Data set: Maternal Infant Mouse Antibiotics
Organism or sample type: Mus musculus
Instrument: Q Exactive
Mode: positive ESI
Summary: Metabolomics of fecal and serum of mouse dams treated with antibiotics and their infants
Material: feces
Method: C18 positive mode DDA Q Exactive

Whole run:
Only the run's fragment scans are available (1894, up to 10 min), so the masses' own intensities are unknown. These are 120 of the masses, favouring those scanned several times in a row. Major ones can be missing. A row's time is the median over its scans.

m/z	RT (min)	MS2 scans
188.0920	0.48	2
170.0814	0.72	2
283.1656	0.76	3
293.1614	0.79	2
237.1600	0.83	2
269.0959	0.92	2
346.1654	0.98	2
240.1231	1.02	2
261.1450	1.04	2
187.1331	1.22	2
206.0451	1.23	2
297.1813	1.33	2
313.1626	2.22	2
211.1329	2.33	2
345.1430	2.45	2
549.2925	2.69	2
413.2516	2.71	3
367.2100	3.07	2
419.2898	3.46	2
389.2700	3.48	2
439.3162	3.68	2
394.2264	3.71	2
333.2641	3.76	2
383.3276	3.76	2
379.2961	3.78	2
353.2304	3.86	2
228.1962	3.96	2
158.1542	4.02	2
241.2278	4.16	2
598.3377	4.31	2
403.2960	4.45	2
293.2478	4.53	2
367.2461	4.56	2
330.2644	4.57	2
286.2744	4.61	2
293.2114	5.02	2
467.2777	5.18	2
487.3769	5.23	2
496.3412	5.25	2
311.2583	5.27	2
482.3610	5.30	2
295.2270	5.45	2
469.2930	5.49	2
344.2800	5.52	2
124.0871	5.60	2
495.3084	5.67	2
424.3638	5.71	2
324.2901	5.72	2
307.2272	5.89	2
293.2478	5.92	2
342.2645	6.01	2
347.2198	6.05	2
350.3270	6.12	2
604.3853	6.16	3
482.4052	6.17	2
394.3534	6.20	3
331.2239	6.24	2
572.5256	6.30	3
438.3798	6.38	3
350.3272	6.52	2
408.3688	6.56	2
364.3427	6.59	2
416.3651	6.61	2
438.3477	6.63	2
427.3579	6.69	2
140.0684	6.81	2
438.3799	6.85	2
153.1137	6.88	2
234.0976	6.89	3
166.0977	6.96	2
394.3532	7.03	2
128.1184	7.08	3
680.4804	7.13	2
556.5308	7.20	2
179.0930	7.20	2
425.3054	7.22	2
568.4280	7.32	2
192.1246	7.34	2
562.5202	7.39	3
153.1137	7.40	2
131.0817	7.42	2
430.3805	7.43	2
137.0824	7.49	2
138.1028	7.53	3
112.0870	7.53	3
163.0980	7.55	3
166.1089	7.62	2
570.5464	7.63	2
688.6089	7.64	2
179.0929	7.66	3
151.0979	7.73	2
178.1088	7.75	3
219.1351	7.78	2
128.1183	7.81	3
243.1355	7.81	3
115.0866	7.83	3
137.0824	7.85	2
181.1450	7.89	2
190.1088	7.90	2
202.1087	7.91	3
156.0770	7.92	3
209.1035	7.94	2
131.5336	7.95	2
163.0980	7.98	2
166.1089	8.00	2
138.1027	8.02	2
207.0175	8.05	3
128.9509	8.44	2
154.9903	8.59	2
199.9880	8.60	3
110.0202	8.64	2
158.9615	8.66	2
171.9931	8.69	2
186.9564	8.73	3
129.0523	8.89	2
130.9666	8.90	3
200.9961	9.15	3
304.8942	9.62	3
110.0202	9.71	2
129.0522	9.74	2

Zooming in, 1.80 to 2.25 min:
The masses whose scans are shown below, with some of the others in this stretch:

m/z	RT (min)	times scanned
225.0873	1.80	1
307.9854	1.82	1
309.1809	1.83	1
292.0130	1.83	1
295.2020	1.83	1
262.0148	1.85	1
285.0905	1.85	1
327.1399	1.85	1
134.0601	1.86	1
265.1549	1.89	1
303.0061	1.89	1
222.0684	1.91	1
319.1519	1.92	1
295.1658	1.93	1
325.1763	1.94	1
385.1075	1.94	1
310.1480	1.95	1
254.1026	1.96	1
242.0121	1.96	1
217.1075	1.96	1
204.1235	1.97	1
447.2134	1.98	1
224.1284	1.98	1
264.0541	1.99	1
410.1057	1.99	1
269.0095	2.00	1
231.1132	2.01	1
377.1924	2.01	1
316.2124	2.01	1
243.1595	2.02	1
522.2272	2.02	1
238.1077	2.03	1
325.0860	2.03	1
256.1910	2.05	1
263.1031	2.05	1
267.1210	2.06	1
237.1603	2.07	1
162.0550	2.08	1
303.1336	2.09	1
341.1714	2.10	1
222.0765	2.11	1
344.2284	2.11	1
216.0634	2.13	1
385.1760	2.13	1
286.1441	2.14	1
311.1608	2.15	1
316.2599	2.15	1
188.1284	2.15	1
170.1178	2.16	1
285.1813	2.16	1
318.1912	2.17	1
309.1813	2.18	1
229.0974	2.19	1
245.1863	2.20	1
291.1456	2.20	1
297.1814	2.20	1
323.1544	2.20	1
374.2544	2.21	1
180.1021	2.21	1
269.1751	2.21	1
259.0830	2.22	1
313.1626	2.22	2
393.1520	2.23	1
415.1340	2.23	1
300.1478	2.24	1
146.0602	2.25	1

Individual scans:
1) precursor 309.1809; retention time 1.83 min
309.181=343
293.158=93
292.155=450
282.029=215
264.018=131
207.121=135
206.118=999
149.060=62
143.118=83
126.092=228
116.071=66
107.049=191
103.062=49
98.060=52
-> Composition C16H25N2O4+; not identified further.
Annotated peaks: m/z 309.181 C16H25N2O4+ (precursor) | m/z 292.155 C16H22NO4+ (loss of NH3) | m/z 206.118 C12H16NO2+ | m/z 149.060 C9H9O2+ | m/z 143.118 C7H15N2O+ | m/z 126.092 C7H12NO+ | m/z 116.071 C5H10NO2+ | m/z 107.049 C7H7O+ | m/z 98.060 C5H8NO+
Ranked candidates for C16H24N2O4 [M+H]+: NCCCN(CCCC(=O)O)C(=O)CCc1ccc(O)cc1 (in silico) (14%) | not listed (86%)

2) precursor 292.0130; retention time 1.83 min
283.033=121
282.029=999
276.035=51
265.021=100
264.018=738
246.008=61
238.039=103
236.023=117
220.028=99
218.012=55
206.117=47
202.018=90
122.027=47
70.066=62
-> Reads as metal adduct ion.

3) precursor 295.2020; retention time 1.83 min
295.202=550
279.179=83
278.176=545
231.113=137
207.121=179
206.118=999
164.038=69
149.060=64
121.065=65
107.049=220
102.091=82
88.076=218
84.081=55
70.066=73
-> Composition C16H27N2O3+; not identified further.
Annotated peaks: m/z 295.202 C16H27N2O3+ (precursor) | m/z 278.176 C16H24NO3+ (loss of NH3) | m/z 206.118 C12H16NO2+ (loss of C4H11NO) | m/z 149.060 C9H9O2+ | m/z 121.065 C8H9O+ | m/z 107.049 C7H7O+ | m/z 102.091 C5H12NO+ | m/z 88.076 C4H10NO+ | m/z 84.081 C5H10N+ | m/z 70.066 C4H8N+

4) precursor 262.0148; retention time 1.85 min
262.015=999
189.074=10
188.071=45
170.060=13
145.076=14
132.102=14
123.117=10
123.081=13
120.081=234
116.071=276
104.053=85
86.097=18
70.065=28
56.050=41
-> Small ions: 56.050 C3H6N+. Formula: undetermined. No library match.

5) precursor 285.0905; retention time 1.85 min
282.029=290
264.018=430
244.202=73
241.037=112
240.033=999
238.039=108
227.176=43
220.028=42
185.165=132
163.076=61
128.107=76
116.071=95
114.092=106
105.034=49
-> Losses from the precursor: C2H7N to 240.033. Small ions: 128.107 C7H14NO+, 116.071 C5H10NO2+, 114.092 C6H12NO+. Formula: undetermined. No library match.

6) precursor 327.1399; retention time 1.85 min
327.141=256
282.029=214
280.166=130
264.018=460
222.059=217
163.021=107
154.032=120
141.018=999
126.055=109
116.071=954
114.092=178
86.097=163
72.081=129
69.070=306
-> Small ions: 126.055 C6H8NO2+, 116.071 C5H10NO2+, 114.092 C6H12NO+, 86.097 C5H12N+, 72.081 C4H10N+, 69.070 C5H9+. Formula: undetermined. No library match.

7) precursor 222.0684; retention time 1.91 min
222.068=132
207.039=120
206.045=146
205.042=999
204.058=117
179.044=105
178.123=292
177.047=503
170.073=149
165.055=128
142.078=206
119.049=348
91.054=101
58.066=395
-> C12H13ClNO+; most likely C12H12ClNO as [M+H]+. No structure assigned.
Annotated peaks: m/z 222.068 C12H13ClNO+ (precursor) | m/z 205.042 C12H10ClO+ (loss of NH3) | m/z 204.058 C12H11ClN+ (loss of H2O) | m/z 177.047 C11H10Cl+ (loss of CH3NO) | m/z 142.078 C11H10+• | m/z 119.049 C8H7O+ | m/z 91.054 C7H7+ | m/z 58.066 C3H8N+
Ranked candidates for C12H12ClNO [M+H]+: Dehydronorketamine, NC1(c2ccccc2Cl)CCC=CC1=O (47%) | 3-(2-aminoethyl)-7-chloronaphthalen-1-ol, NCCc1cc(O)c2cc(Cl)ccc2c1 (7%) | not listed (46%)

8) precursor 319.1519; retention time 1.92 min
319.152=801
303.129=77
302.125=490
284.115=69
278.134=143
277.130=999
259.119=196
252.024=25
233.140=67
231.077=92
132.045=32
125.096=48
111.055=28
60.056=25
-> Best ion formula, uncertain: C14H19N6O3+.
Annotated peaks: m/z 319.152 C14H19N6O3+ (precursor) | m/z 302.125 C14H16N5O3+ (loss of NH3) | m/z 284.115 C14H14N5O2+ (loss of H2O + NH3) | m/z 277.130 C13H17N4O3+ (loss of CH2N2) | m/z 259.119 C13H15N4O2+ (loss of CH4N2O) | m/z 233.140 C12H17N4O+ (loss of C2H2N2O2) | m/z 231.077 C12H11N2O3+ (loss of C2H8N4) | m/z 125.096 C8H13O+

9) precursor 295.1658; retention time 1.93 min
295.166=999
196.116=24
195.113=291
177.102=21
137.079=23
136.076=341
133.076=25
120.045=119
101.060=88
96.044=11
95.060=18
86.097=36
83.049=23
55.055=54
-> Composition C15H23N2O4+; not identified further.
Annotated peaks: m/z 295.166 C15H23N2O4+ (precursor) | m/z 195.113 C10H15N2O2+ | m/z 177.102 C10H13N2O+ | m/z 136.076 C8H10NO+ | m/z 133.076 C8H9N2+ | m/z 120.045 C7H6NO+ | m/z 101.060 C5H9O2+ | m/z 95.060 C5H7N2+ | m/z 86.097 C5H12N+ | m/z 83.049 C5H7O+ | m/z 55.055 C4H7+

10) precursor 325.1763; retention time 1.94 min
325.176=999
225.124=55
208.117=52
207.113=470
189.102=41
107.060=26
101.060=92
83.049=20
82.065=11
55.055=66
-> Level 4: C16H24N2O5 | [M+H]+.
Annotated peaks: m/z 325.176 C16H25N2O5+ (precursor) | m/z 225.124 C11H17N2O3+ | m/z 207.113 C11H15N2O2+ | m/z 189.102 C11H13N2O+ | m/z 107.060 C6H7N2+ | m/z 101.060 C5H9O2+ | m/z 83.049 C5H7O+ | m/z 55.055 C4H7+

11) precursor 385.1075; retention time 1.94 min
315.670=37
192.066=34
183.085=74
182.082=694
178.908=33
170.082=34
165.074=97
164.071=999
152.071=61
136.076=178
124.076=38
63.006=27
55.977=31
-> Small ions: 152.071 C8H10NO2+, 136.076 C8H10NO+. Formula: undetermined. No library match.

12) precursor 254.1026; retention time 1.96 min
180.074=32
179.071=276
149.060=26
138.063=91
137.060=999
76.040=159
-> C12H16NO5+; most likely C12H15NO5 as [M+H]+. No structure assigned. Likely class: Carboxylic acids and derivatives.
Annotated peaks: m/z 179.071 C10H11O3+ (loss of C2H5NO2) | m/z 137.060 C8H9O2+ | m/z 76.040 C2H6NO2+
Ranked candidates for C12H15NO5 [M+H]+: 2-[3-(4-hydroxy-3-methoxyphenyl)propanoylamino]acetic acid, COc1cc(CCC(=O)NCC(=O)O)ccc1O (in silico) (15%) | not listed (85%)

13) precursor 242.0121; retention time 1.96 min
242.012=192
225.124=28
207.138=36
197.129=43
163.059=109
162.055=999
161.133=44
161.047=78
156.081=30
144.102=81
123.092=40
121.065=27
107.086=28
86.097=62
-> Losses from the precursor: SO3 to 162.055. Formula candidates: C9H8NO5S+ 0.38. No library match.

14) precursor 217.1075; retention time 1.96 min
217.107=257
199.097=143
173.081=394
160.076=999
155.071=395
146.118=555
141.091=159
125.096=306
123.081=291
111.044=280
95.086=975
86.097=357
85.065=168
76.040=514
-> Losses from the precursor: H2O to 199.097, C5H8O4 to 85.065. Small ions: 173.081 C8H13O4+, 155.071 C8H11O3+, 141.091 C8H13O2+, 125.096 C8H13O+, 123.081 C8H11O+, 111.044 C6H7O2+, 95.086 C7H11+, 86.097 C5H12N+, 85.065 C5H9O+. Formula: undetermined. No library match.

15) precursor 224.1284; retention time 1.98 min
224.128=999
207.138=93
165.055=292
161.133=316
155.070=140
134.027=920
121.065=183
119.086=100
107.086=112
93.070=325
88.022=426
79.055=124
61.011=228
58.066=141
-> Best ion formula, uncertain: C12H18NO3+. This scan alone may not settle the call.

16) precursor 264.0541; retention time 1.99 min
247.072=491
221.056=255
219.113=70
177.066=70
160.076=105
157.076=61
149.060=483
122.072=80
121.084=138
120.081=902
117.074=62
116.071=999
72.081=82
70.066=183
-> Best ion formula, uncertain: C9H14NO6S+. This ion alone may not settle the call.

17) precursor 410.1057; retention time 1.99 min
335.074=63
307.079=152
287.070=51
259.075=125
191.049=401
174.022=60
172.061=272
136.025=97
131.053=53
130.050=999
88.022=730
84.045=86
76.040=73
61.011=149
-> C14H24N3O7S2+; most likely C14H23N3O7S2 as [M+H]+. No structure assigned. Likely class: Carboxylic acids and derivatives.
Annotated peaks: m/z 335.074 C12H19N2O5S2+ (loss of C2H5NO2) | m/z 307.079 C11H19N2O4S2+ | m/z 287.070 C11H15N2O5S+ | m/z 259.075 C10H15N2O4S+ | m/z 174.022 C6H8NO3S+ | m/z 172.061 C7H10NO4+ | m/z 130.050 C5H8NO3+ | m/z 88.022 C3H6NS+ | m/z 84.045 C4H6NO+ | m/z 76.040 C2H6NO2+ | m/z 61.011 C2H5S+
Ranked candidates for C14H23N3O7S2 [M+H]+: CSCSCC(NC(=O)CCC(NC(C)=O)C(=O)O)C(=O)NCC(=O)O (in silico) (21%) | CSCSCC(NC(=O)C(CCC(=O)O)NC(C)=O)C(=O)NCC(=O)O (8%) | not listed (71%)

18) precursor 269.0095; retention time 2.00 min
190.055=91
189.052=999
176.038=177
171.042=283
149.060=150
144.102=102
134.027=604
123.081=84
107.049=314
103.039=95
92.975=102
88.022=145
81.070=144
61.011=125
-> Best ion formula, uncertain: C9H10NaO6S+.
Annotated peaks: m/z 189.052 C9H10NaO3+ (loss of SO3) | m/z 171.042 C9H8NaO2+ (loss of H2O4S) | m/z 107.049 C7H7O+ | m/z 103.039 C4H7O3+ | m/z 81.070 C6H9+ | m/z 61.011 C2H5S+
Ranked candidates for C9H10O6S [M+Na]+: Paeonol sulfate, COc1ccc(C(C)=O)c(OS(=O)(=O)O)c1 (13%) | not listed (87%)

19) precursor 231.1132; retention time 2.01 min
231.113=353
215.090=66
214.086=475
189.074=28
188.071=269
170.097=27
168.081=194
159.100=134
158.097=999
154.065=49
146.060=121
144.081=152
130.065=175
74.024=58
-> Tetrahydroharman-3-carboxylic acid, C13H14N2O2, [M+H]+, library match (level 2). SMILES c1ccc2c3c([nH]c2c1)C(C)NC(C(=O)O)C3. Class: Alkaloids and derivatives / Harmala alkaloids.
Annotated peaks: m/z 231.113 C13H15N2O2+ (precursor) | m/z 214.086 C13H12NO2+ (loss of NH3) | m/z 188.071 C11H10NO2+ (loss of C2H5N) | m/z 170.097 C12H12N+ (loss of CH3NO2) | m/z 168.081 C12H10N+ (loss of CH5NO2) | m/z 158.097 C11H12N+ (loss of C2H3NO2) | m/z 154.065 C11H8N+ (loss of C2H7NO2) | m/z 146.060 C9H8NO+ (loss of C4H7NO) | m/z 144.081 C10H10N+ (loss of C3H5NO2) | m/z 130.065 C9H8N+ indolylmethyl (quinolinium) | m/z 74.024 C2H4NO2+

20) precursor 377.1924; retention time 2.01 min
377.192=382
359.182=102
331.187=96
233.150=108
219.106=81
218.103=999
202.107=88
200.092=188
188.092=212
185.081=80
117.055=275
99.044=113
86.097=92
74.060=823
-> C16H29N2O8+; most likely C16H28N2O8 as [M+H]+. No structure assigned.
Annotated peaks: m/z 377.192 C16H29N2O8+ (precursor) | m/z 359.182 C16H27N2O7+ (loss of H2O) | m/z 331.187 C15H27N2O6+ (loss of CH2O2) | m/z 233.150 C10H21N2O4+ | m/z 218.103 C9H16NO5+ | m/z 202.107 C9H16NO4+ | m/z 200.092 C9H14NO4+ | m/z 188.092 C8H14NO4+ | m/z 185.081 C9H13O4+ | m/z 117.055 C5H9O3+ | m/z 99.044 C5H7O2+ | m/z 86.097 C5H12N+ | m/z 74.060 C3H8NO+

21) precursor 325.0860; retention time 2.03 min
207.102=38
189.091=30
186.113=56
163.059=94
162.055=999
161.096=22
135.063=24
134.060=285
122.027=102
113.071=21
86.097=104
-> C14H17N2O5S+; most likely C14H16N2O5S as [M+H]+. No structure assigned. Likely class: Carboxylic acids and derivatives.
Annotated peaks: m/z 162.055 C9H8NO2+ | m/z 134.060 C8H8NO+ | m/z 122.027 C3H8NO2S+ | m/z 86.097 C5H12N+

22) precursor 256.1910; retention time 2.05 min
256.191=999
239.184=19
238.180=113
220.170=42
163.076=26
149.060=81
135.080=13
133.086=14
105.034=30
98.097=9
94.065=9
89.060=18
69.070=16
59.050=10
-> C14H26NO3+; most likely C14H25NO3 as [M+H]+. No structure assigned.
Annotated peaks: m/z 256.191 C14H26NO3+ (precursor) | m/z 238.180 C14H24NO2+ (loss of H2O) | m/z 220.170 C14H22NO+ (loss of 2 H2O) | m/z 135.080 C9H11O+ | m/z 105.034 C7H5O+ | m/z 98.097 C6H12N+ | m/z 94.065 C6H8N+ | m/z 69.070 C5H9+ | m/z 59.050 C3H7O+

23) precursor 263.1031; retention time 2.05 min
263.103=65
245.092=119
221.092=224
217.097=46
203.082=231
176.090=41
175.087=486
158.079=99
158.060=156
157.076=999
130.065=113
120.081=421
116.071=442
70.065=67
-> Composition C13H15N2O4+; not identified further.
Annotated peaks: m/z 263.103 C13H15N2O4+ (precursor) | m/z 245.092 C13H13N2O3+ (loss of H2O) | m/z 221.092 C11H13N2O3+ (loss of C2H2O) | m/z 217.097 C12H13N2O2+ (loss of CH2O2) | m/z 203.082 C11H11N2O2+ (loss of C2H4O2) | m/z 175.087 C10H11N2O+ (loss of C3H4O3) | m/z 158.060 C10H8NO+ | m/z 157.076 C10H9N2+ | m/z 130.065 C9H8N+ | m/z 120.081 C8H10N+ | m/z 116.071 C5H10NO2+ | m/z 70.065 C4H8N+
Ranked candidates for C13H14N2O4 [M+H]+: CC(=O)N1C(C(=O)O)CC2(O)c3ccccc3NC12 (16%) | not listed (84%)

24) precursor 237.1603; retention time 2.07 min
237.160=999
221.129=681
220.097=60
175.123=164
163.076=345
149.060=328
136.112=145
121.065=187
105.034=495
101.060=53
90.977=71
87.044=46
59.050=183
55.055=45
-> Composition C13H21N2O2+; not identified further.
Annotated peaks: m/z 237.160 C13H21N2O2+ (precursor) | m/z 221.129 C12H17N2O2+ (loss of CH4) | m/z 175.123 C11H15N2+ (loss of C2H6O2) | m/z 163.076 C10H11O2+ (loss of C3H10N2) | m/z 149.060 C9H9O2+ (loss of C4H12N2) | m/z 136.112 C9H14N+ | m/z 121.065 C8H9O+ | m/z 105.034 C7H5O+ | m/z 101.060 C5H9O2+ | m/z 87.044 C4H7O2+ | m/z 59.050 C3H7O+ | m/z 55.055 C4H7+

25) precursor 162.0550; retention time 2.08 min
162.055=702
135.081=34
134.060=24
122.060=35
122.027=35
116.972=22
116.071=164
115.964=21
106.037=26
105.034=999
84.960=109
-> Composition C9H8NO2+; not identified further. This scan alone may not settle the call.
Annotated peaks: m/z 162.055 C9H8NO2+ (precursor) | m/z 105.034 C7H5O+ (loss of C2H3NO)

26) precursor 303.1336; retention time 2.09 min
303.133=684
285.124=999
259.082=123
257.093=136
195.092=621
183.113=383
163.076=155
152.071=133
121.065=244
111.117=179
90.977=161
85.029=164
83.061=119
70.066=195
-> Losses from the precursor: H2O to 285.124, C2H6O to 257.093. Formula candidates: C16H19N2O4+ 0.83. The first would be C16H18N2O4 as [M+H]+. Under C16H19N2O4+: fragments: 285.124 C16H17N2O3+, 257.093 C14H13N2O3+, 195.092 C13H11N2+, 183.113 C9H15N2O2+, 163.076 C10H11O2+, 152.071 C8H10NO2+, 121.065 C8H9O+, 111.117 C8H15+, 85.029 C4H5O2+, 83.061 C4H7N2+, 70.066 C4H8N+. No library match.

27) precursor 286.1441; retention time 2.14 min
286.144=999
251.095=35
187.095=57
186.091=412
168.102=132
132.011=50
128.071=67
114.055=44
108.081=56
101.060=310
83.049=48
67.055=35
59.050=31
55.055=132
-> Composition C17H20NO3+; not identified further.
Annotated peaks: m/z 286.144 C17H20NO3+ (precursor) | m/z 186.091 C12H12NO+ | m/z 168.102 C9H14NO2+ | m/z 128.071 C6H10NO2+ | m/z 114.055 C5H8NO2+ | m/z 108.081 C7H10N+ | m/z 101.060 C5H9O2+ | m/z 83.049 C5H7O+ | m/z 67.055 C5H7+ | m/z 59.050 C3H7O+ | m/z 55.055 C4H7+

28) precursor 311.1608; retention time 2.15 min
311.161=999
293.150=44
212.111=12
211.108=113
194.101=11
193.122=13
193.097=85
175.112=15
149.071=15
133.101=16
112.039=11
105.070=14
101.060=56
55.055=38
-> Best ion formula, uncertain: C15H23N2O5+.
Annotated peaks: m/z 311.161 C15H23N2O5+ (precursor) | m/z 293.150 C15H21N2O4+ (loss of H2O) | m/z 211.108 C10H15N2O3+ | m/z 193.122 C12H17O2+ | m/z 193.097 C10H13N2O2+ | m/z 175.112 C12H15O+ | m/z 149.071 C8H9N2O+ | m/z 133.101 C10H13+ | m/z 112.039 C5H6NO2+ | m/z 105.070 C8H9+ | m/z 101.060 C5H9O2+ | m/z 55.055 C4H7+
Ranked candidates for C15H22N2O5 [M+H]+: 5-[[3-(4-carboxybutoxy)-2-pyridinyl]amino]pentanoic acid, O=C(O)CCCCNc1ncccc1OCCCCC(=O)O (31%) | O=C(O)CCCCN(CCCCC(=O)O)c1ncccc1O (in silico) (3%) | not listed (66%)

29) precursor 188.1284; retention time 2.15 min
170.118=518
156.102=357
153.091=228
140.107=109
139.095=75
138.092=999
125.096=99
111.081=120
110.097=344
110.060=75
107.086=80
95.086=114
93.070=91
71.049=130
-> C9H18NO3+; most likely C9H17NO3 as [M+H]+. No structure assigned.
Annotated peaks: m/z 170.118 C9H16NO2+ (loss of H2O) | m/z 156.102 C8H14NO2+ (loss of CH4O) | m/z 153.091 C9H13O2+ (loss of H2O + NH3) | m/z 140.107 C8H14NO+ (loss of CH4O2) | m/z 138.092 C8H12NO+ | m/z 125.096 C8H13O+ (loss of CH5NO2) | m/z 111.081 C7H11O+ (loss of C2H7NO2) | m/z 110.097 C7H12N+ (loss of C2H6O3) | m/z 110.060 C6H8NO+ | m/z 107.086 C8H11+ | m/z 95.086 C7H11+ (loss of C2H7NO3) | m/z 93.070 C7H9+ | m/z 71.049 C4H7O+

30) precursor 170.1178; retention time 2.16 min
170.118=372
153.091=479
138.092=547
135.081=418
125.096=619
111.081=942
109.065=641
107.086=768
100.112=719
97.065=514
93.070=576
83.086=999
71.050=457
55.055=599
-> Comes out with scan 29, and the two masses fit one molecule, C9H17NO3, as [M+H]+ there and [M+H-H2O]+ here. That would make the ion C9H16NO2+.
Annotated peaks: m/z 170.118 C9H16NO2+ (precursor) | m/z 153.091 C9H13O2+ (loss of NH3) | m/z 138.092 C8H12NO+ (loss of CH4O) | m/z 135.081 C9H11O+ (loss of H2O + NH3) | m/z 125.096 C8H13O+ (loss of CH3NO) | m/z 111.081 C7H11O+ (loss of C2H5NO) | m/z 109.065 C7H9O+ (loss of C2H7NO) | m/z 107.086 C8H11+ (loss of CH5NO2) | m/z 100.112 C6H14N+ (loss of C3H2O2) | m/z 97.065 C6H9O+ (loss of C3H7NO) | m/z 93.070 C7H9+ (loss of C2H7NO2) | m/z 83.086 C6H11+ (loss of C3H5NO2) | m/z 71.050 C4H7O+ (loss of C5H9NO) | m/z 55.055 C4H7+

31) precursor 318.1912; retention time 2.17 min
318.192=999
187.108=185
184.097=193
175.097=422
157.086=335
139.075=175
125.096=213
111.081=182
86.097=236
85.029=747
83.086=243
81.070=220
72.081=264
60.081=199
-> CAR 8:1;O2, C15H27NO6, [M+H]+; acylcarnitine by its class-specific fragments.
Annotated peaks: m/z 318.192 C15H28NO6+ (precursor) | m/z 184.097 C9H14NO3+ | m/z 175.097 C8H15O4+ | m/z 157.086 C8H13O3+ | m/z 139.075 C8H11O2+ | m/z 125.096 C8H13O+ | m/z 111.081 C7H11O+ | m/z 86.097 C5H12N+ | m/z 85.029 C4H5O2+ | m/z 83.086 C6H11+ | m/z 81.070 C6H9+ | m/z 72.081 C4H10N+ | m/z 60.081 C3H10N+

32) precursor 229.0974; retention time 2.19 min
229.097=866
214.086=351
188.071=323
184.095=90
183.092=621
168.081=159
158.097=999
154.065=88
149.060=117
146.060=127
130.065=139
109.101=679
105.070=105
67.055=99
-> Composition C13H13N2O2+; not identified further.
Annotated peaks: m/z 229.097 C13H13N2O2+ (precursor) | m/z 188.071 C11H10NO2+ (loss of C2H3N) | m/z 183.092 C12H11N2+ (loss of CH2O2) | m/z 168.081 C12H10N+ (loss of CH3NO2) | m/z 158.097 C11H12N+ (loss of C2HNO2) | m/z 154.065 C11H8N+ (loss of C2H5NO2) | m/z 149.060 C9H9O2+ (loss of C4H4N2) | m/z 146.060 C9H8NO+ (loss of C4H5NO) | m/z 130.065 C9H8N+ (loss of C4H5NO2) | m/z 105.070 C8H9+ | m/z 67.055 C5H7+

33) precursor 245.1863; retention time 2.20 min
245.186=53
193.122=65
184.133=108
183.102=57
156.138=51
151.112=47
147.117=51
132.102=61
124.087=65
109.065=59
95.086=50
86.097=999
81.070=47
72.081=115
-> C12H25N2O3+; most likely C12H24N2O3 as [M+H]+. No structure assigned. Likely class: Carboxylic acids and derivatives.
Annotated peaks: m/z 245.186 C12H25N2O3+ (precursor) | m/z 184.133 C10H18NO2+ (loss of C2H7NO) | m/z 156.138 C9H18NO+ (loss of C3H7NO2) | m/z 151.112 C10H15O+ | m/z 147.117 C11H15+ | m/z 132.102 C6H14NO2+ | m/z 109.065 C7H9O+ | m/z 95.086 C7H11+ | m/z 86.097 C5H12N+ | m/z 81.070 C6H9+ | m/z 72.081 C4H10N+
Ranked candidates for C12H24N2O3 [M+H]+: H-Leu-Ile-OH, CCC(C)C(NC(=O)C(N)CC(C)C)C(=O)O (7%) | Leucylleucine, CC(C)CC(N)C(=O)NC(CC(C)C)C(=O)O (3%) | not listed (90%)

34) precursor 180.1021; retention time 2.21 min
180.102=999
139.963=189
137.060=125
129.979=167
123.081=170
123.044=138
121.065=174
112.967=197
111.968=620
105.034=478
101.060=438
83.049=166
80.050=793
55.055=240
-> Composition C10H14NO2+; not identified further. May be an in-source fragment.
Annotated peaks: m/z 180.102 C10H14NO2+ (precursor) | m/z 137.060 C8H9O2+ (loss of C2H5N) | m/z 123.081 C8H11O+ (loss of C2H3NO) | m/z 123.044 C7H7O2+ (loss of C3H7N) | m/z 121.065 C8H9O+ (loss of C2H5NO) | m/z 105.034 C7H5O+ (loss of C3H9NO) | m/z 101.060 C5H9O2+ (loss of C5H5N) | m/z 83.049 C5H7O+ (loss of C5H7NO) | m/z 80.050 C5H6N+ | m/z 55.055 C4H7+

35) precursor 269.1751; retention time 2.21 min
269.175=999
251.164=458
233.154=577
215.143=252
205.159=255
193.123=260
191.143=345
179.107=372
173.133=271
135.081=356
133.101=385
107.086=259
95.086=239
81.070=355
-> C15H25O4+; most likely C15H24O4 as [M+H]+. No structure assigned.
Annotated peaks: m/z 269.175 C15H25O4+ (precursor) | m/z 251.164 C15H23O3+ (loss of H2O) | m/z 233.154 C15H21O2+ (loss of 2 H2O) | m/z 215.143 C15H19O+ (loss of 3 H2O) | m/z 205.159 C14H21O+ (loss of CH2O2 + H2O) | m/z 193.123 C12H17O2+ (loss of C3H8O2) | m/z 191.143 C13H19O+ (loss of C2H6O3) | m/z 179.107 C11H15O2+ (loss of C4H10O2) | m/z 173.133 C13H17+ | m/z 135.081 C9H11O+ | m/z 133.101 C10H13+ | m/z 107.086 C8H11+ | m/z 95.086 C7H11+ | m/z 81.070 C6H9+
Ranked candidates for C15H24O4 [M+H]+: Deoxydihydro-artemisinin, CC1CCC2C(C)C(O)OC3OC4(C)CCC1C32O4 (10%) | CC1CCC2C(C)COC3OC4(C)CCC1C32OO4 (3%) | not listed (87%)

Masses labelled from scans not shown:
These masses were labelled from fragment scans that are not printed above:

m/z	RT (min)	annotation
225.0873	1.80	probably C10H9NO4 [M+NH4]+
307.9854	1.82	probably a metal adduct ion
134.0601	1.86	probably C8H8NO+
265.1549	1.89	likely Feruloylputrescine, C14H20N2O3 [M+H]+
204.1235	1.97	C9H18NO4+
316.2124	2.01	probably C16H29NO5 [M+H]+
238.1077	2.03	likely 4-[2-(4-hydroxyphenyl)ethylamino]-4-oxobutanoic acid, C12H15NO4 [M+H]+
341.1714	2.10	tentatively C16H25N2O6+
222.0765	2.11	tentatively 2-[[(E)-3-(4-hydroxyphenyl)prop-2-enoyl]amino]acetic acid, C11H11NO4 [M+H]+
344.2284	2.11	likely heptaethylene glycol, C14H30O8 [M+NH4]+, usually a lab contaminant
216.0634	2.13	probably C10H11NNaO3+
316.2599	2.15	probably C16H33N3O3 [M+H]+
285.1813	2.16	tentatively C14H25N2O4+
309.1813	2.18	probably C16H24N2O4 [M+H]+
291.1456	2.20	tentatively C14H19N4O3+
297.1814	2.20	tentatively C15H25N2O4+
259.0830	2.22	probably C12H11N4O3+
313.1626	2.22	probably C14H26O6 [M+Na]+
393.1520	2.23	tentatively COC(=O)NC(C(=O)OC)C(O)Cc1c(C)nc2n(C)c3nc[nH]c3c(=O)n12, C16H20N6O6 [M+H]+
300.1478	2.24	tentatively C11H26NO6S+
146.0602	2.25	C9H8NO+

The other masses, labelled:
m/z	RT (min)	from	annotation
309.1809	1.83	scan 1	C16H25N2O4+
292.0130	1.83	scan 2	probably a metal adduct ion
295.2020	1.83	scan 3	C16H27N2O3+
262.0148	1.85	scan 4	unassigned
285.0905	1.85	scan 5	unassigned
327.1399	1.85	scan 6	unassigned
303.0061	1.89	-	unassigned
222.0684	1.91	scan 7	probably C12H12ClNO [M+H]+
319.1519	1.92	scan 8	tentatively C14H19N6O3+
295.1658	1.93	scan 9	C15H23N2O4+
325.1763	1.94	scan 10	probably C16H24N2O5 [M+H]+
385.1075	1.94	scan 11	unassigned
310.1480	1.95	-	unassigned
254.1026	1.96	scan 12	probably C12H15NO5 [M+H]+
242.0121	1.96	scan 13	unassigned
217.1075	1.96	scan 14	unassigned
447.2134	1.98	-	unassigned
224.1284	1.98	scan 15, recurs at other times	tentatively C12H18NO3+ (perhaps background, or a peak's tail)
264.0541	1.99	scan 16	tentatively C9H14NO6S+
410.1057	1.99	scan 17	probably C14H23N3O7S2 [M+H]+
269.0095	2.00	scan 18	tentatively C9H10NaO6S+
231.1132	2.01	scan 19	putatively Tetrahydroharman-3-carboxylic acid, C13H14N2O2 [M+H]+
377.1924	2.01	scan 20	probably C16H28N2O8 [M+H]+
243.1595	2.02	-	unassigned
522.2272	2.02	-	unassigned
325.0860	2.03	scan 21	probably C14H16N2O5S [M+H]+
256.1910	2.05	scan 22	probably C14H25NO3 [M+H]+
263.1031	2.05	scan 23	C13H15N2O4+
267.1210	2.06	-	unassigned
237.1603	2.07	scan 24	C13H21N2O2+
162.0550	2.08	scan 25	probably C9H8NO2+
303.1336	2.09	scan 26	unassigned
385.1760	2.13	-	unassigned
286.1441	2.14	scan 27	C17H20NO3+
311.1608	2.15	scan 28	tentatively C15H23N2O5+
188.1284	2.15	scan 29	probably C9H17NO3 [M+H]+
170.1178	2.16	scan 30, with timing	probably [M+H-H2O]+ of the molecule that gives 188.1284 (C9H17NO3)
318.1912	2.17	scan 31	CAR 8:1;O2, C15H27NO6 [M+H]+
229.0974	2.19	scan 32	C13H13N2O2+
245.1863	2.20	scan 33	probably C12H24N2O3 [M+H]+
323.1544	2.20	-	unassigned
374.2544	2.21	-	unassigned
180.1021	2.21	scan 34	C10H14NO2+
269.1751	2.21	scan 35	probably C15H24O4 [M+H]+
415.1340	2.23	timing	probably [M+Na]+ of the molecule that gives 393.1520 (C16H20N6O6)

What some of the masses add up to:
- At 2.15 min, 2 masses probably come from one molecule, C9H17NO3: 188.1284 [M+H]+ and 170.1178 [M+H-H2O]+.
- At 2.23 min, 2 masses probably come from one molecule, tentatively COC(=O)NC(C(=O)OC)C(O)Cc1c(C)nc2n(C)c3nc[nH]c3c(=O)n12 (C16H20N6O6): 393.1520 [M+H]+ and 415.1340 [M+Na]+.